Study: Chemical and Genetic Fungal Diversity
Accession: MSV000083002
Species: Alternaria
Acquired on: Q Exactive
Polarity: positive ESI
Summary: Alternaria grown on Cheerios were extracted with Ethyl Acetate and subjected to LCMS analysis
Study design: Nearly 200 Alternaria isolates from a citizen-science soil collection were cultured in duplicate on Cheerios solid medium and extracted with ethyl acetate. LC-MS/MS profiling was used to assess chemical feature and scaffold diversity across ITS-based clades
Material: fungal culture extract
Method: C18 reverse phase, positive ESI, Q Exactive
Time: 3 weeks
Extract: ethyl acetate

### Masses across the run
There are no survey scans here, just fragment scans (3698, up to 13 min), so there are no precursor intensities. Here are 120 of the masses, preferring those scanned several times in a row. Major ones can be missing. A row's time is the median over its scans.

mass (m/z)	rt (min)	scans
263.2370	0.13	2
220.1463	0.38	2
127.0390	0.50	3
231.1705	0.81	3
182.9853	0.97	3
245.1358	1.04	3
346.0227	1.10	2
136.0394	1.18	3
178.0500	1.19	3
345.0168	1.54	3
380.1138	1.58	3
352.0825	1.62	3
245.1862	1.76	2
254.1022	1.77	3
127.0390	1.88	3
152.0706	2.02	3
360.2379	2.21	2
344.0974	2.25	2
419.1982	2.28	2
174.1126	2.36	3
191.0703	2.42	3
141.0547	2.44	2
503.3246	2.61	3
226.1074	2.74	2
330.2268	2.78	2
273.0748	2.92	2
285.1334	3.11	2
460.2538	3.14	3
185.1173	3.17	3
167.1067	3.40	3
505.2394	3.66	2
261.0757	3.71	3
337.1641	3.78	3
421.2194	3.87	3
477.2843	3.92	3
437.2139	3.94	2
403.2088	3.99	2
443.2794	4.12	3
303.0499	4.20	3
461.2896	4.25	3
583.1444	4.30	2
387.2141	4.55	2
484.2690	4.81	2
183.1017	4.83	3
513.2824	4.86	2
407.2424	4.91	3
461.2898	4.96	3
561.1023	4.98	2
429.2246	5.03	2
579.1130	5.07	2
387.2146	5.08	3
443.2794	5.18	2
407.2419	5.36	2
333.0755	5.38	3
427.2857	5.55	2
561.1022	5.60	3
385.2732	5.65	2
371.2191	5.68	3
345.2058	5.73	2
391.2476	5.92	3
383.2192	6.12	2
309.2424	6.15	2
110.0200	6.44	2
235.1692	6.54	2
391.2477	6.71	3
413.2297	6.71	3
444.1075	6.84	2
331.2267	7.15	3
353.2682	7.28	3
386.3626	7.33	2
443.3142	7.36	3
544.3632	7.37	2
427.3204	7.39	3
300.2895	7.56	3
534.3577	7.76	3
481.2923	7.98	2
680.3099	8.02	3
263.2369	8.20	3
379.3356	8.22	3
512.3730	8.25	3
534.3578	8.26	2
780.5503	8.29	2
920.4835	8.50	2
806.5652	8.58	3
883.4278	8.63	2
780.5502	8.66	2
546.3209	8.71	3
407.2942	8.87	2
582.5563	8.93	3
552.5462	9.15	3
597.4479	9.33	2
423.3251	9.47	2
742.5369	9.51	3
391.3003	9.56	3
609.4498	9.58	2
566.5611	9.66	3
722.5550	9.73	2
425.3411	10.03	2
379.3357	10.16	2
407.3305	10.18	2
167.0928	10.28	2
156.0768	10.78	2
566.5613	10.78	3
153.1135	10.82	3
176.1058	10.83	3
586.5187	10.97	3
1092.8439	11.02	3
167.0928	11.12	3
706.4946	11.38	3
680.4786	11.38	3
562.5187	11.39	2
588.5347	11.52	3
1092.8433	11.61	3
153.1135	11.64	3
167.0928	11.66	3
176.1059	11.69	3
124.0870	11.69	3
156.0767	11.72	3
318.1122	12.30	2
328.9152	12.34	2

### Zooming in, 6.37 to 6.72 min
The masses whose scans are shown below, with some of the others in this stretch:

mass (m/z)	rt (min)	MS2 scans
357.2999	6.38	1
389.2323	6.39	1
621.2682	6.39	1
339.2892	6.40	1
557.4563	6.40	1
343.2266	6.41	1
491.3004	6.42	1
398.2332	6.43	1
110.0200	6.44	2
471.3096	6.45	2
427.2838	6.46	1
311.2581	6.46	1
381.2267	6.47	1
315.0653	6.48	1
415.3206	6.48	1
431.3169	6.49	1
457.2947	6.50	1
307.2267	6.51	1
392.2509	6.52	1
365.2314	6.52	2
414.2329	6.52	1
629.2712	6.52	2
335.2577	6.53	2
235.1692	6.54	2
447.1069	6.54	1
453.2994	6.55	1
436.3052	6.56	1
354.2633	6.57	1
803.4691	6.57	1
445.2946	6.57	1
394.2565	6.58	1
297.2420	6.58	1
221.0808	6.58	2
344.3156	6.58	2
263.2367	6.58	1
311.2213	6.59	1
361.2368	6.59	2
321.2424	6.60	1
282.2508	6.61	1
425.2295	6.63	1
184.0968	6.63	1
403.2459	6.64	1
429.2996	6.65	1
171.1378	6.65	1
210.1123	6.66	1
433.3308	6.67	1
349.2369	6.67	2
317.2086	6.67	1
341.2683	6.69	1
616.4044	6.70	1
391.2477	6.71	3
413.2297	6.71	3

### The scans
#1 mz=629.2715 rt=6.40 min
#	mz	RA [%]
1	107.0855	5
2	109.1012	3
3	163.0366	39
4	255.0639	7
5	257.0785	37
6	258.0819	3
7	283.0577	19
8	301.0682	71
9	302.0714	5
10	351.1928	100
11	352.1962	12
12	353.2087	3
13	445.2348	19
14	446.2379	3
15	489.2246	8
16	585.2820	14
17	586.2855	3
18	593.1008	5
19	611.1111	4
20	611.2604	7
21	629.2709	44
Ion C35H42NaO9+, likely [M+Na]+ of C35H42O9; structure open. Confidence 0.93.
Fragment ions:
  629.2709 = C35H42NaO9+ precursor
  611.2604 = C35H40NaO8+ (loss of H2O)
  585.2820 = C34H42NaO7+ (loss of CO2)
  489.2246 = C28H34NaO6+ (loss of C7H8O3)
  445.2348 = C27H34NaO4+ (loss of C8H8O5)
  351.1928 = C21H28NaO3+
  301.0682 = C14H14NaO6+
  283.0577 = C14H12NaO5+
  257.0785 = C13H14NaO4+
  163.0366 = C7H8NaO3+
  107.0855 = C8H11+

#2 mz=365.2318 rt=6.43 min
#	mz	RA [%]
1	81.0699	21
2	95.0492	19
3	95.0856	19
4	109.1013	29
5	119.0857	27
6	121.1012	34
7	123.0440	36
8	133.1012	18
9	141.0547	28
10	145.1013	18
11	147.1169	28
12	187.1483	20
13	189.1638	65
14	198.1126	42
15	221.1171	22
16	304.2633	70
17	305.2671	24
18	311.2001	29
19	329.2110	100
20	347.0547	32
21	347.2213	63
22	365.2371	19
Ion C21H33O5+, likely [M+H]+ of C21H32O5; structure open. Confidence 0.91.
Fragment ions:
  347.2213 = C21H31O4+ (loss of H2O)
  329.2110 = C21H29O3+ (loss of 2 H2O)
  311.2001 = C21H27O2+ (loss of 3 H2O)
  221.1171 = C13H17O3+ (loss of C8H16O2)
  189.1638 = C14H21+ (loss of C7H12O5)
  187.1483 = C14H19+ (loss of C7H14O5)
  147.1169 = C11H15+
  145.1013 = C11H13+
  141.0547 = C7H9O3+
  133.1012 = C10H13+
  123.0440 = C7H7O2+
  119.0857 = C9H11+
  109.1013 = C8H13+
  95.0856 = C7H11+
  95.0492 = C6H7O+
  81.0699 = C6H9+

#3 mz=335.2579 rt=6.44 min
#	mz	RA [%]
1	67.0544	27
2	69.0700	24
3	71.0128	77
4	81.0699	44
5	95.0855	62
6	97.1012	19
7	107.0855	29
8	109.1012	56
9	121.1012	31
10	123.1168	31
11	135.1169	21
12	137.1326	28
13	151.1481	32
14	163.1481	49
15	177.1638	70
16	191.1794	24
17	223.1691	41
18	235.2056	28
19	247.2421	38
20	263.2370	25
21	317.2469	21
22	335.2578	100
The ion is C21H35O3+. Confidence 1.00.
Fragment ions:
  335.2578 = C21H35O3+ precursor
  317.2469 = C21H33O2+ (loss of H2O)
  263.2370 = C18H31O+ (loss of C3H4O2)
  247.2421 = C18H31+ (loss of C3H4O3)
  235.2056 = C16H27O+ (loss of C5H8O2)
  223.1691 = C14H23O2+ (loss of C7H12O)
  191.1794 = C14H23+ (loss of C7H12O3)
  177.1638 = C13H21+ (loss of C8H14O3)
  163.1481 = C12H19+ (loss of C9H16O3)
  151.1481 = C11H19+ (loss of C10H16O3)
  137.1326 = C10H17+ (loss of C11H18O3)
  135.1169 = C10H15+
  123.1168 = C9H15+
  109.1012 = C8H13+
  107.0855 = C8H11+
  97.1012 = C7H13+
  95.0855 = C7H11+
  81.0699 = C6H9+
  71.0128 = C3H3O2+
  69.0700 = C5H9+
  67.0544 = C5H7+

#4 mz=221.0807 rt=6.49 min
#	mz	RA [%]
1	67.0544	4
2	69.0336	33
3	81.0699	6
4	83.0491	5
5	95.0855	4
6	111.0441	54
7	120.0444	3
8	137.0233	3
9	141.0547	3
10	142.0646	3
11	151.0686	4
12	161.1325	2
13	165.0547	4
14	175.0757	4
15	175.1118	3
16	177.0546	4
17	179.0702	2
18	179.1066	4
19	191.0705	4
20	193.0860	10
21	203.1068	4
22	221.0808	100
The ion is C12H13O4+. Confidence 0.99.
Fragment ions:
  221.0808 = C12H13O4+ precursor
  193.0860 = C11H13O3+ (loss of CO)
  191.0705 = C11H11O3+ (loss of CH2O)
  179.0702 = C10H11O3+ (loss of C2H2O)
  177.0546 = C10H9O3+ (loss of C2H4O)
  175.0757 = C11H11O2+ (loss of CH2O2)
  165.0547 = C9H9O3+ (loss of C3H4O)
  141.0547 = C7H9O3+ (loss of C5H4O)
  137.0233 = C7H5O3+ (loss of C5H8O)
  111.0441 = C6H7O2+ (loss of C6H6O2)
  83.0491 = C5H7O+ (loss of C7H6O3)
  81.0699 = C6H9+ (loss of C6H4O4)
  69.0336 = C4H5O+ (loss of C8H8O3)
  67.0544 = C5H7+ (loss of C7H6O4)

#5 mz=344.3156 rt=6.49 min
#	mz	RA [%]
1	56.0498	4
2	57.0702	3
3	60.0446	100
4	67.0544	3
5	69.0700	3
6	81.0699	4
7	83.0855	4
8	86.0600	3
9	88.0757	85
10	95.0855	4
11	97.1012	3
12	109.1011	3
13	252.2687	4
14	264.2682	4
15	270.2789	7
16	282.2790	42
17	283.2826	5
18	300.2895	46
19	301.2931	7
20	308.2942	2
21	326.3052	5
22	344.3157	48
The ion is C20H42NO3+. Confidence 0.98.
Fragment ions:
  344.3157 = C20H42NO3+ precursor
  326.3052 = C20H40NO2+ (loss of H2O)
  300.2895 = C18H38NO2+ (loss of C2H4O)
  282.2790 = C18H36NO+ (loss of C2H6O2)
  270.2789 = C17H36NO+ (loss of C3H6O2)
  264.2682 = C18H34N+
  252.2687 = C17H34N+ (loss of C3H8O3)
  95.0855 = C7H11+
  88.0757 = C4H10NO+
  60.0446 = C2H6NO+

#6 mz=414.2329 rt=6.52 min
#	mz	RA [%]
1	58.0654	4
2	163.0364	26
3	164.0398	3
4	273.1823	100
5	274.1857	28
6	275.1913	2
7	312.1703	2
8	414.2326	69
Ion C23H34NaO5+, likely [M+Na]+ of C23H34O5; structure open. What was isolated is the M+1 isotope of that ion. Confidence 0.90.

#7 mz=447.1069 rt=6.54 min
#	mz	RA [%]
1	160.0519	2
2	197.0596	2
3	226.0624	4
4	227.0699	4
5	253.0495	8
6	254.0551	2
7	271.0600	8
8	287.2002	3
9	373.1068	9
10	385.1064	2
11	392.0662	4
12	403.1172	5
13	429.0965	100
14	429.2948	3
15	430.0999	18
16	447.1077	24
Ion C25H19O8+, likely [M+H]+ of C25H18O8; structure open. Confidence 0.95.
Fragment ions:
  447.1077 = C25H19O8+ precursor
  429.0965 = C25H17O7+ (loss of H2O)
  403.1172 = C24H19O6+ (loss of CO2)
  373.1068 = C23H17O5+ (loss of C2H2O3)
  271.0600 = C15H11O5+ (loss of C10H8O3)
  253.0495 = C15H9O4+ (loss of C10H10O4)
  227.0699 = C14H11O3+

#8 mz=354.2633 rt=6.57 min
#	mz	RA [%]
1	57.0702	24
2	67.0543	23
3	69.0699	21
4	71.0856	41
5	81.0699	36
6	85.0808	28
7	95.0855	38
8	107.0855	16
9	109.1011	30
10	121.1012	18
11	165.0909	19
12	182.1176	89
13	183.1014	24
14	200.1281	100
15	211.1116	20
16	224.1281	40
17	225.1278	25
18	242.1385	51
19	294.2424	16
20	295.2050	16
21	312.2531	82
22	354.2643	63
Ion C20H36NO4+, likely [M+H]+ of C20H35NO4; structure open. Confidence 0.77.
Fragment ions:
  354.2643 = C20H36NO4+ precursor
  312.2531 = C18H34NO3+ (loss of C2H2O)
  294.2424 = C18H32NO2+ (loss of C2H4O2)
  242.1385 = C12H20NO4+ (loss of C8H16)
  224.1281 = C12H18NO3+ (loss of C8H18O)
  200.1281 = C10H18NO3+ (loss of C10H18O)
  183.1014 = C10H15O3+ (loss of C10H21NO)
  182.1176 = C10H16NO2+ (loss of C10H20O2)
  165.0909 = C10H13O2+ (loss of C10H23NO2)
  109.1011 = C8H13+
  107.0855 = C8H11+
  95.0855 = C7H11+
  81.0699 = C6H9+
  71.0856 = C5H11+
  69.0699 = C5H9+
  67.0543 = C5H7+
  57.0702 = C4H9+

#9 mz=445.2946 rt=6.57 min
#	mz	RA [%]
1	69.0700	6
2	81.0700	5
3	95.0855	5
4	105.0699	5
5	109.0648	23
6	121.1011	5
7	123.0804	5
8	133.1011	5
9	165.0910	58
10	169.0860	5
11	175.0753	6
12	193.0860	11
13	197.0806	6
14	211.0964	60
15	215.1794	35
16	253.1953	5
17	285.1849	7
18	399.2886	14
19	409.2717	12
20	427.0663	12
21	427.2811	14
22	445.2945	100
The ion is C27H41O5+. Confidence 0.99.
Fragment ions:
  445.2945 = C27H41O5+ precursor
  399.2886 = C26H39O3+ (loss of CH2O2)
  285.1849 = C19H25O2+ (loss of C8H16O3)
  253.1953 = C19H25+ (loss of C8H16O5)
  215.1794 = C16H23+
  211.0964 = C11H15O4+
  197.0806 = C10H13O4+
  193.0860 = C11H13O3+
  175.0753 = C11H11O2+
  169.0860 = C9H13O3+
  165.0910 = C10H13O2+
  133.1011 = C10H13+
  123.0804 = C8H11O+
  109.0648 = C7H9O+
  105.0699 = C8H9+
  95.0855 = C7H11+
  81.0700 = C6H9+
  69.0700 = C5H9+

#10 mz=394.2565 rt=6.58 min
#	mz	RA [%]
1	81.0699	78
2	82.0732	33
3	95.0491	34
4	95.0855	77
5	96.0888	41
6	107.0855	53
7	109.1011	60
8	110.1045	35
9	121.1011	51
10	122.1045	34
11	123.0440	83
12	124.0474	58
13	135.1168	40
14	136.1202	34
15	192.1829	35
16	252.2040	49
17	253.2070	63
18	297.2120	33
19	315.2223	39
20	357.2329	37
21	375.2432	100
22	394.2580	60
Tentative composition C22H36NO5+.

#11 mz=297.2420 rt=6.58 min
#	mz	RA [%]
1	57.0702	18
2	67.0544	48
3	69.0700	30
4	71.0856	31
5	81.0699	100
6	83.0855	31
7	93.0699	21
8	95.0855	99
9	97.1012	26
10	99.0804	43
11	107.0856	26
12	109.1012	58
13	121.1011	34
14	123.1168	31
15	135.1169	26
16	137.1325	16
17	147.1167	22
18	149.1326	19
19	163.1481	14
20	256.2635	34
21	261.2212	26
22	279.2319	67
The ion is C18H33O3+. Confidence 1.00.
Fragment ions:
  279.2319 = C18H31O2+ (loss of H2O)
  261.2212 = C18H29O+ (loss of 2 H2O)
  163.1481 = C12H19+ (loss of C6H14O3)
  149.1326 = C11H17+ (loss of C7H16O3)
  147.1167 = C11H15+
  137.1325 = C10H17+ (loss of C8H16O3)
  135.1169 = C10H15+ (loss of C8H18O3)
  123.1168 = C9H15+ (loss of C9H18O3)
  109.1012 = C8H13+ (loss of C10H20O3)
  107.0856 = C8H11+ (loss of C10H22O3)
  99.0804 = C6H11O+ (loss of C12H22O2)
  97.1012 = C7H13+
  95.0855 = C7H11+
  93.0699 = C7H9+
  83.0855 = C6H11+
  81.0699 = C6H9+
  71.0856 = C5H11+
  69.0700 = C5H9+
  67.0544 = C5H7+
  57.0702 = C4H9+

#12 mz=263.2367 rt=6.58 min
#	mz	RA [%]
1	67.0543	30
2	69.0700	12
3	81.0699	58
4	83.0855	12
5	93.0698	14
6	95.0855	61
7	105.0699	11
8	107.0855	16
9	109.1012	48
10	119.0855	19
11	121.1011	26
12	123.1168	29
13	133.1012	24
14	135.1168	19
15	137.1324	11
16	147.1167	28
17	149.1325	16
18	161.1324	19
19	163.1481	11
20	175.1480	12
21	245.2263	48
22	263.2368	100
The ion is C18H31O+. Confidence 1.00. Likely class: Fatty Acyls.
Fragment ions:
  263.2368 = C18H31O+ precursor
  245.2263 = C18H29+ (loss of H2O)
  175.1480 = C13H19+ (loss of C5H12O)
  163.1481 = C12H19+ (loss of C6H12O)
  161.1324 = C12H17+ (loss of C6H14O)
  149.1325 = C11H17+ (loss of C7H14O)
  147.1167 = C11H15+ (loss of C7H16O)
  137.1324 = C10H17+ (loss of C8H14O)
  135.1168 = C10H15+ (loss of C8H16O)
  133.1012 = C10H13+ (loss of C8H18O)
  123.1168 = C9H15+ (loss of C9H16O)
  119.0855 = C9H11+ (loss of C9H20O)
  109.1012 = C8H13+ (loss of C10H18O)
  107.0855 = C8H11+ (loss of C10H20O)
  105.0699 = C8H9+ (loss of C10H22O)
  95.0855 = C7H11+ (loss of C11H20O)
  93.0698 = C7H9+ (loss of C11H22O)
  83.0855 = C6H11+ (loss of C12H20O)
  81.0699 = C6H9+ (loss of C12H22O)
  69.0700 = C5H9+ (loss of C13H22O)
  67.0543 = C5H7+ (loss of C13H24O)

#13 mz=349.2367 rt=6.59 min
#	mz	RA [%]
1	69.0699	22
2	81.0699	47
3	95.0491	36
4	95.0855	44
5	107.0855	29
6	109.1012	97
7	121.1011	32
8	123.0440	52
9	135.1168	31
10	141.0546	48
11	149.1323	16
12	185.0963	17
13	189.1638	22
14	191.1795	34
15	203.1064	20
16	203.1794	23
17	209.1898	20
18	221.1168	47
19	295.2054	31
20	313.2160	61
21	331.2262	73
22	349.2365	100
The ion is C21H33O4+. Confidence 1.00. Likely class: Prenol lipids.
Fragment ions:
  349.2365 = C21H33O4+ precursor
  331.2262 = C21H31O3+ (loss of H2O)
  313.2160 = C21H29O2+ (loss of 2 H2O)
  295.2054 = C21H27O+ (loss of 3 H2O)
  221.1168 = C13H17O3+ (loss of C8H16O)
  209.1898 = C14H25O+ (loss of C7H8O3)
  203.1794 = C15H23+ (loss of C6H10O4)
  203.1064 = C13H15O2+ (loss of C8H18O2)
  191.1795 = C14H23+ (loss of C7H10O4)
  189.1638 = C14H21+ (loss of C7H12O4)
  185.0963 = C13H13O+
  149.1323 = C11H17+
  141.0546 = C7H9O3+
  135.1168 = C10H15+
  123.0440 = C7H7O2+
  109.1012 = C8H13+
  107.0855 = C8H11+
  95.0855 = C7H11+
  95.0491 = C6H7O+
  81.0699 = C6H9+
  69.0699 = C5H9+

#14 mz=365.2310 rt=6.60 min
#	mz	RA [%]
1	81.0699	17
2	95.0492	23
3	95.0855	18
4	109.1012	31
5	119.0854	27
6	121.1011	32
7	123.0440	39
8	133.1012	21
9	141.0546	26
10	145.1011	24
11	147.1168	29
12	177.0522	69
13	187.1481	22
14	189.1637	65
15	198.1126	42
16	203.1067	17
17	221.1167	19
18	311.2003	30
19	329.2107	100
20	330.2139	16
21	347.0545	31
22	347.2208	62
Ion C21H33O5+, likely [M+H]+ of C21H32O5; structure open. Confidence 0.92.
Fragment ions:
  347.2208 = C21H31O4+ (loss of H2O)
  329.2107 = C21H29O3+ (loss of 2 H2O)
  311.2003 = C21H27O2+ (loss of 3 H2O)
  221.1167 = C13H17O3+ (loss of C8H16O2)
  203.1067 = C13H15O2+ (loss of C8H18O3)
  189.1637 = C14H21+ (loss of C7H12O5)
  187.1481 = C14H19+ (loss of C7H14O5)
  147.1168 = C11H15+
  145.1011 = C11H13+
  141.0546 = C7H9O3+
  133.1012 = C10H13+
  123.0440 = C7H7O2+
  119.0854 = C9H11+
  109.1012 = C8H13+
  95.0855 = C7H11+
  95.0492 = C6H7O+
  81.0699 = C6H9+

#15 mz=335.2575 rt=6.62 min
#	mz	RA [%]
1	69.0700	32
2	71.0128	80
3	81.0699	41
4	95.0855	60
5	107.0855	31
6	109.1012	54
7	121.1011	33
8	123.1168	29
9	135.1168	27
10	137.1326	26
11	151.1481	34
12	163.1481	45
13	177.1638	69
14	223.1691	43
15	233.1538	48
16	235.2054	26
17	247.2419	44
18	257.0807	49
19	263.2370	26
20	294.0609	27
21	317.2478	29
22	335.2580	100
The ion is C21H35O3+. Confidence 1.00.
Fragment ions:
  335.2580 = C21H35O3+ precursor
  317.2478 = C21H33O2+ (loss of H2O)
  263.2370 = C18H31O+ (loss of C3H4O2)
  247.2419 = C18H31+ (loss of C3H4O3)
  235.2054 = C16H27O+ (loss of C5H8O2)
  233.1538 = C15H21O2+ (loss of C6H14O)
  223.1691 = C14H23O2+ (loss of C7H12O)
  177.1638 = C13H21+ (loss of C8H14O3)
  163.1481 = C12H19+ (loss of C9H16O3)
  151.1481 = C11H19+ (loss of C10H16O3)
  137.1326 = C10H17+ (loss of C11H18O3)
  135.1168 = C10H15+
  123.1168 = C9H15+
  109.1012 = C8H13+
  107.0855 = C8H11+
  95.0855 = C7H11+
  81.0699 = C6H9+
  71.0128 = C3H3O2+
  69.0700 = C5H9+

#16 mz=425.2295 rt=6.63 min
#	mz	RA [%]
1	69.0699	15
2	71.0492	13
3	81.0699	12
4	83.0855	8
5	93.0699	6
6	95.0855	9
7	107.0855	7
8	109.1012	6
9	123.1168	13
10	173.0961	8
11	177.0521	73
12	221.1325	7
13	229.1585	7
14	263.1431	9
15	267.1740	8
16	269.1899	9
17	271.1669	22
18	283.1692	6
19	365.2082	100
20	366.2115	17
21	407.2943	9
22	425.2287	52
Ion C24H34NaO5+, likely [M+Na]+ of C24H34O5; structure open. Confidence 0.99.
Fragment ions:
  425.2287 = C24H34NaO5+ precursor
  365.2082 = C22H30NaO3+ (loss of C2H4O2)
  283.1692 = C19H23O2+ (loss of C5H11NaO3)
  271.1669 = C16H24NaO2+ (loss of C8H10O3)
  269.1899 = C19H25O+ (loss of C5H9NaO4)
  267.1740 = C19H23O+ (loss of C5H11NaO4)
  229.1585 = C16H21O+ (loss of C8H13NaO4)
  221.1325 = C17H17+
  177.0521 = C8H10NaO3+
  173.0961 = C12H13O+
  123.1168 = C9H15+
  109.1012 = C8H13+
  107.0855 = C8H11+
  95.0855 = C7H11+
  93.0699 = C7H9+
  83.0855 = C6H11+
  81.0699 = C6H9+
  71.0492 = C4H7O+
  69.0699 = C5H9+

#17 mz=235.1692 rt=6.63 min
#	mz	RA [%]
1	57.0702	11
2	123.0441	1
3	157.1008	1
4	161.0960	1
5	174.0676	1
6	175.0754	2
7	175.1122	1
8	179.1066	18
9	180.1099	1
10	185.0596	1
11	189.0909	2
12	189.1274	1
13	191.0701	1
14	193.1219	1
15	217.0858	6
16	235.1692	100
Ion C15H23O2+, likely [M+H]+ of C15H22O2; structure open. Confidence 0.96.
Candidates for C15H22O2 [M+H]+, with the chance of each:
  3,5-Ditert-butyl-4-hydroxybenzaldehyde, CC(C)(C)c1cc(C=O)cc(C(C)(C)C)c1O, p=38%
  3,5-Di-tert-butylsalicylaldehyde, CC(C)(C)c1cc(C=O)c(O)c(C(C)(C)C)c1, p=19%
  3,5-Di-tert-butylbenzoic acid, CC(C)(C)c1cc(C(=O)O)cc(C(C)(C)C)c1, p=4%
  other, p=39%
Fragment ions:
  235.1692 = C15H23O2+ precursor
  179.1066 = C11H15O2+ (loss of C4H8)
  161.0960 = C11H13O+ (loss of C4H10O)
  123.0441 = C7H7O2+ (loss of C8H16)
  57.0702 = C4H9+ (loss of C11H14O2)

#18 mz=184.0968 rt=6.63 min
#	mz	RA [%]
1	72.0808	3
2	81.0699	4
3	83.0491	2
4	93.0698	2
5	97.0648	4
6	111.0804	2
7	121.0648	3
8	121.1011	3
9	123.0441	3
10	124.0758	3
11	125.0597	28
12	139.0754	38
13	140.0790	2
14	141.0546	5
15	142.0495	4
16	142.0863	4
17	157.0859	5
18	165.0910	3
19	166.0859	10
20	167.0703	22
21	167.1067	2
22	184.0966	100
Ion C9H14NO3+, likely [M+H]+ of C9H13NO3; structure open. Confidence 0.91.
Candidates for C9H13NO3 [M+H]+, with the chance of each:
  3-Aipta, CC(=O)C1=C(O)C(C(C)C)NC1=O, p=15%
  other, p=85%
Fragment ions:
  184.0966 = C9H14NO3+ precursor
  167.0703 = C9H11O3+ (loss of NH3)
  166.0859 = C9H12NO2+ (loss of H2O)
  157.0859 = C8H13O3+ (loss of HCN)
  142.0863 = C7H12NO2+ (loss of C2H2O)
  142.0495 = C6H8NO3+ (loss of C3H6)
  141.0546 = C7H9O3+ (loss of C2H5N)
  139.0754 = C8H11O2+ (loss of CH3NO)
  125.0597 = C7H9O2+ (loss of C2H5NO)
  124.0758 = C7H10NO+ (loss of C2H4O2)
  123.0441 = C7H7O2+ (loss of C2H7NO)
  121.0648 = C8H9O+ (loss of CH5NO2)
  111.0804 = C7H11O+ (loss of C2H3NO2)
  97.0648 = C6H9O+ (loss of C3H5NO2)
  93.0698 = C7H9+ (loss of C2H5NO3)
  83.0491 = C5H7O+ (loss of C4H7NO2)
  81.0699 = C6H9+ (loss of C3H5NO3)
  72.0808 = C4H10N+ (loss of C5H4O3)

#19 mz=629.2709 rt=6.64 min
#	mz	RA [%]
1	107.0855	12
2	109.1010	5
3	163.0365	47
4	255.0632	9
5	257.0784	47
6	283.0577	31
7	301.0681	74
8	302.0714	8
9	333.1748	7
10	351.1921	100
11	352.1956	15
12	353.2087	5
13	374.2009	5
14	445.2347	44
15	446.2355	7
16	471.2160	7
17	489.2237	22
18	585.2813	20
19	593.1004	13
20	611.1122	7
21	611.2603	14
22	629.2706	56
Ion C35H42NaO9+, likely [M+Na]+ of C35H42O9; structure open. Confidence 0.93.
Fragment ions:
  629.2706 = C35H42NaO9+ precursor
  611.2603 = C35H40NaO8+ (loss of H2O)
  585.2813 = C34H42NaO7+ (loss of CO2)
  489.2237 = C28H34NaO6+ (loss of C7H8O3)
  471.2160 = C30H31O5+ (loss of C5H11NaO4)
  445.2347 = C27H34NaO4+ (loss of C8H8O5)
  353.2087 = C21H30NaO3+
  351.1921 = C21H28NaO3+
  301.0681 = C14H14NaO6+
  283.0577 = C14H12NaO5+
  257.0784 = C13H14NaO4+
  255.0632 = C13H12NaO4+
  163.0365 = C7H8NaO3+
  109.1010 = C8H13+
  107.0855 = C8H11+

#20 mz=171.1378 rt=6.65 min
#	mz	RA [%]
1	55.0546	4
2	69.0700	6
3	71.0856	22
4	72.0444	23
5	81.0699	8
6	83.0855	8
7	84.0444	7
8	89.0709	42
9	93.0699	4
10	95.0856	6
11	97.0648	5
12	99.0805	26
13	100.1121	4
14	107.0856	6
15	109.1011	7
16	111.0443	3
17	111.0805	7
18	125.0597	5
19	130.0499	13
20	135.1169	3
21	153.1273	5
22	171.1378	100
Ion C10H19O2+, likely [M+H]+ of C10H18O2; structure open. Confidence 0.97.
Candidates for C10H18O2 [M+H]+, with the chance of each:
  3-methylnonane-2,4-dione, CCCCCC(=O)C(C)C(C)=O, p=12%
  other, p=88%
Fragment ions:
  171.1378 = C10H19O2+ precursor
  153.1273 = C10H17O+ (loss of H2O)
  135.1169 = C10H15+ (loss of 2 H2O)
  111.0805 = C7H11O+ (loss of C3H8O)
  109.1011 = C8H13+ (loss of C2H6O2)
  107.0856 = C8H11+
  99.0805 = C6H11O+ (loss of C4H8O)
  97.0648 = C6H9O+ (loss of C4H10O)
  95.0856 = C7H11+ (loss of C3H8O2)
  93.0699 = C7H9+
  83.0855 = C6H11+ (loss of C4H8O2)
  81.0699 = C6H9+ (loss of C4H10O2)
  71.0856 = C5H11+ (loss of C5H8O2)
  69.0700 = C5H9+ (loss of C5H10O2)
  55.0546 = C4H7+ (loss of C6H12O2)

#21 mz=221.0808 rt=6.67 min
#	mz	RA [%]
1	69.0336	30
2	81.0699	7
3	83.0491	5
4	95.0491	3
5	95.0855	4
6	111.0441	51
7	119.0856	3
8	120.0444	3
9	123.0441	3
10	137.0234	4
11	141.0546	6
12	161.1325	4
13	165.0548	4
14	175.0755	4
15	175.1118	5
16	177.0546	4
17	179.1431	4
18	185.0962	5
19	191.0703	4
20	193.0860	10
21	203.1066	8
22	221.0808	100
The ion is C12H13O4+. Confidence 0.99.
Fragment ions:
  221.0808 = C12H13O4+ precursor
  193.0860 = C11H13O3+ (loss of CO)
  191.0703 = C11H11O3+ (loss of CH2O)
  177.0546 = C10H9O3+ (loss of C2H4O)
  175.0755 = C11H11O2+ (loss of CH2O2)
  165.0548 = C9H9O3+ (loss of C3H4O)
  141.0546 = C7H9O3+ (loss of C5H4O)
  137.0234 = C7H5O3+ (loss of C5H8O)
  123.0441 = C7H7O2+ (loss of C5H6O2)
  119.0856 = C9H11+ (loss of C3H2O4)
  111.0441 = C6H7O2+ (loss of C6H6O2)
  95.0491 = C6H7O+ (loss of C6H6O3)
  83.0491 = C5H7O+ (loss of C7H6O3)
  81.0699 = C6H9+ (loss of C6H4O4)
  69.0336 = C4H5O+ (loss of C8H8O3)

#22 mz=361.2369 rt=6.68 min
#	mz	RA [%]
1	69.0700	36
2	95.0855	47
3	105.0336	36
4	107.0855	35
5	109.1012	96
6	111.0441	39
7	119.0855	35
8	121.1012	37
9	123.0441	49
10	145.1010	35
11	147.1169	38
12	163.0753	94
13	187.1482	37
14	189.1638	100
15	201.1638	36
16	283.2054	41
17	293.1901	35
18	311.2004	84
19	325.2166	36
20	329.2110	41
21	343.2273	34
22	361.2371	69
The ion is C22H33O4+. Confidence 1.00.
Fragment ions:
  361.2371 = C22H33O4+ precursor
  343.2273 = C22H31O3+ (loss of H2O)
  329.2110 = C21H29O3+ (loss of CH4O)
  325.2166 = C22H29O2+ (loss of 2 H2O)
  311.2004 = C21H27O2+
  293.1901 = C21H25O+
  283.2054 = C20H27O+ (loss of C2H6O3)
  201.1638 = C15H21+ (loss of C7H12O4)
  189.1638 = C14H21+ (loss of C8H12O4)
  187.1482 = C14H19+ (loss of C8H14O4)
  163.0753 = C10H11O2+ (loss of C12H22O2)
  147.1169 = C11H15+
  145.1010 = C11H13+
  123.0441 = C7H7O2+
  119.0855 = C9H11+
  111.0441 = C6H7O2+
  109.1012 = C8H13+
  107.0855 = C8H11+
  105.0336 = C7H5O+
  95.0855 = C7H11+
  69.0700 = C5H9+

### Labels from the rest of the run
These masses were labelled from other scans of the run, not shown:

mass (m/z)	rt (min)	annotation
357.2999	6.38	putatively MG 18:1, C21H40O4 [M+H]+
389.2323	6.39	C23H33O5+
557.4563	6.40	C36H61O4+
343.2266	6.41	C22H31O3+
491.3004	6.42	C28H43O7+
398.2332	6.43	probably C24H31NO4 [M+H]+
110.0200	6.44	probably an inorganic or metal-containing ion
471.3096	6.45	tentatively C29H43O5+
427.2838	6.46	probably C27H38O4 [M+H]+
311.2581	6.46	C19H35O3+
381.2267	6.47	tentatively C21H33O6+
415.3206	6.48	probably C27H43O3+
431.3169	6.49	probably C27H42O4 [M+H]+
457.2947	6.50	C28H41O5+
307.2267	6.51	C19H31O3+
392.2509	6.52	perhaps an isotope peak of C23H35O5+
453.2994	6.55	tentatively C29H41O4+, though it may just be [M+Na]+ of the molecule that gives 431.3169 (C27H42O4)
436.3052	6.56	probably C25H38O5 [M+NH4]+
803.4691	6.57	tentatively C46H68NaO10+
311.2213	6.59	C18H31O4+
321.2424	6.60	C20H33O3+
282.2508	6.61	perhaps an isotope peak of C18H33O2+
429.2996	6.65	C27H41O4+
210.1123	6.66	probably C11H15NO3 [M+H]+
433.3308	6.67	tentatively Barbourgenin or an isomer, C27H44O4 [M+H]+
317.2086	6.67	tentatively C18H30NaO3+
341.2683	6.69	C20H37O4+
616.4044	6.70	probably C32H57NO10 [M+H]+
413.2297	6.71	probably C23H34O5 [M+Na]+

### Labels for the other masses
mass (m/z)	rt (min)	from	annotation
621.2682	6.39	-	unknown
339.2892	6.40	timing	probably [M+H-H2O]+ of the molecule that gives 357.2999 (putatively MG 18:1)
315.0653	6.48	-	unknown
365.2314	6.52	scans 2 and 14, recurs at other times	probably C21H32O5 [M+H]+ (perhaps background, or a peak's tail)
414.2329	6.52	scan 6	perhaps an isotope peak of C23H34NaO5+
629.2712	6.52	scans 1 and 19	probably C35H42O9 [M+Na]+
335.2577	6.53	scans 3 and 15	C21H35O3+
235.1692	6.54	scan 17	probably C15H22O2 [M+H]+
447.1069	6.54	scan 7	probably C25H18O8 [M+H]+
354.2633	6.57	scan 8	probably C20H35NO4 [M+H]+
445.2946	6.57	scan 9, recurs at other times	C27H41O5+ (perhaps background, or a peak's tail)
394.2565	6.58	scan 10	tentatively C22H36NO5+
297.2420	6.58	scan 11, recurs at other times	C18H33O3+ (perhaps background, or a peak's tail)
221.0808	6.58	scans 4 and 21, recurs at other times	C12H13O4+ (perhaps background, or a peak's tail)
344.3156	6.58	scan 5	C20H42NO3+
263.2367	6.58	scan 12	C18H31O+
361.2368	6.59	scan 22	C22H33O4+
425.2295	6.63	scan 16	probably C24H34O5 [M+Na]+
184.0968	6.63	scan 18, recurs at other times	probably C9H13NO3 [M+H]+ (perhaps background, or a peak's tail)
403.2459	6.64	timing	probably [M+H]+ of the molecule that gives 425.2295 (C24H34O5)
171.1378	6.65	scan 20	probably C10H18O2 [M+H]+
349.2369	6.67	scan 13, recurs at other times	C21H33O4+ (perhaps background, or a peak's tail)
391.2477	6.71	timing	probably [M+H]+ of the molecule that gives 413.2297 (C23H34O5)

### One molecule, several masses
- At 6.38 min, 2 masses probably come from one molecule, putatively MG 18:1 (C21H40O4): 357.2999 [M+H]+ and 339.2892 [M+H-H2O]+.
- At 6.63 min, 2 masses probably come from one molecule, C24H34O5: 425.2295 [M+Na]+ and 403.2459 [M+H]+.
- At 6.71 min, 2 masses probably come from one molecule, C23H34O5: 413.2297 [M+Na]+ and 391.2477 [M+H]+.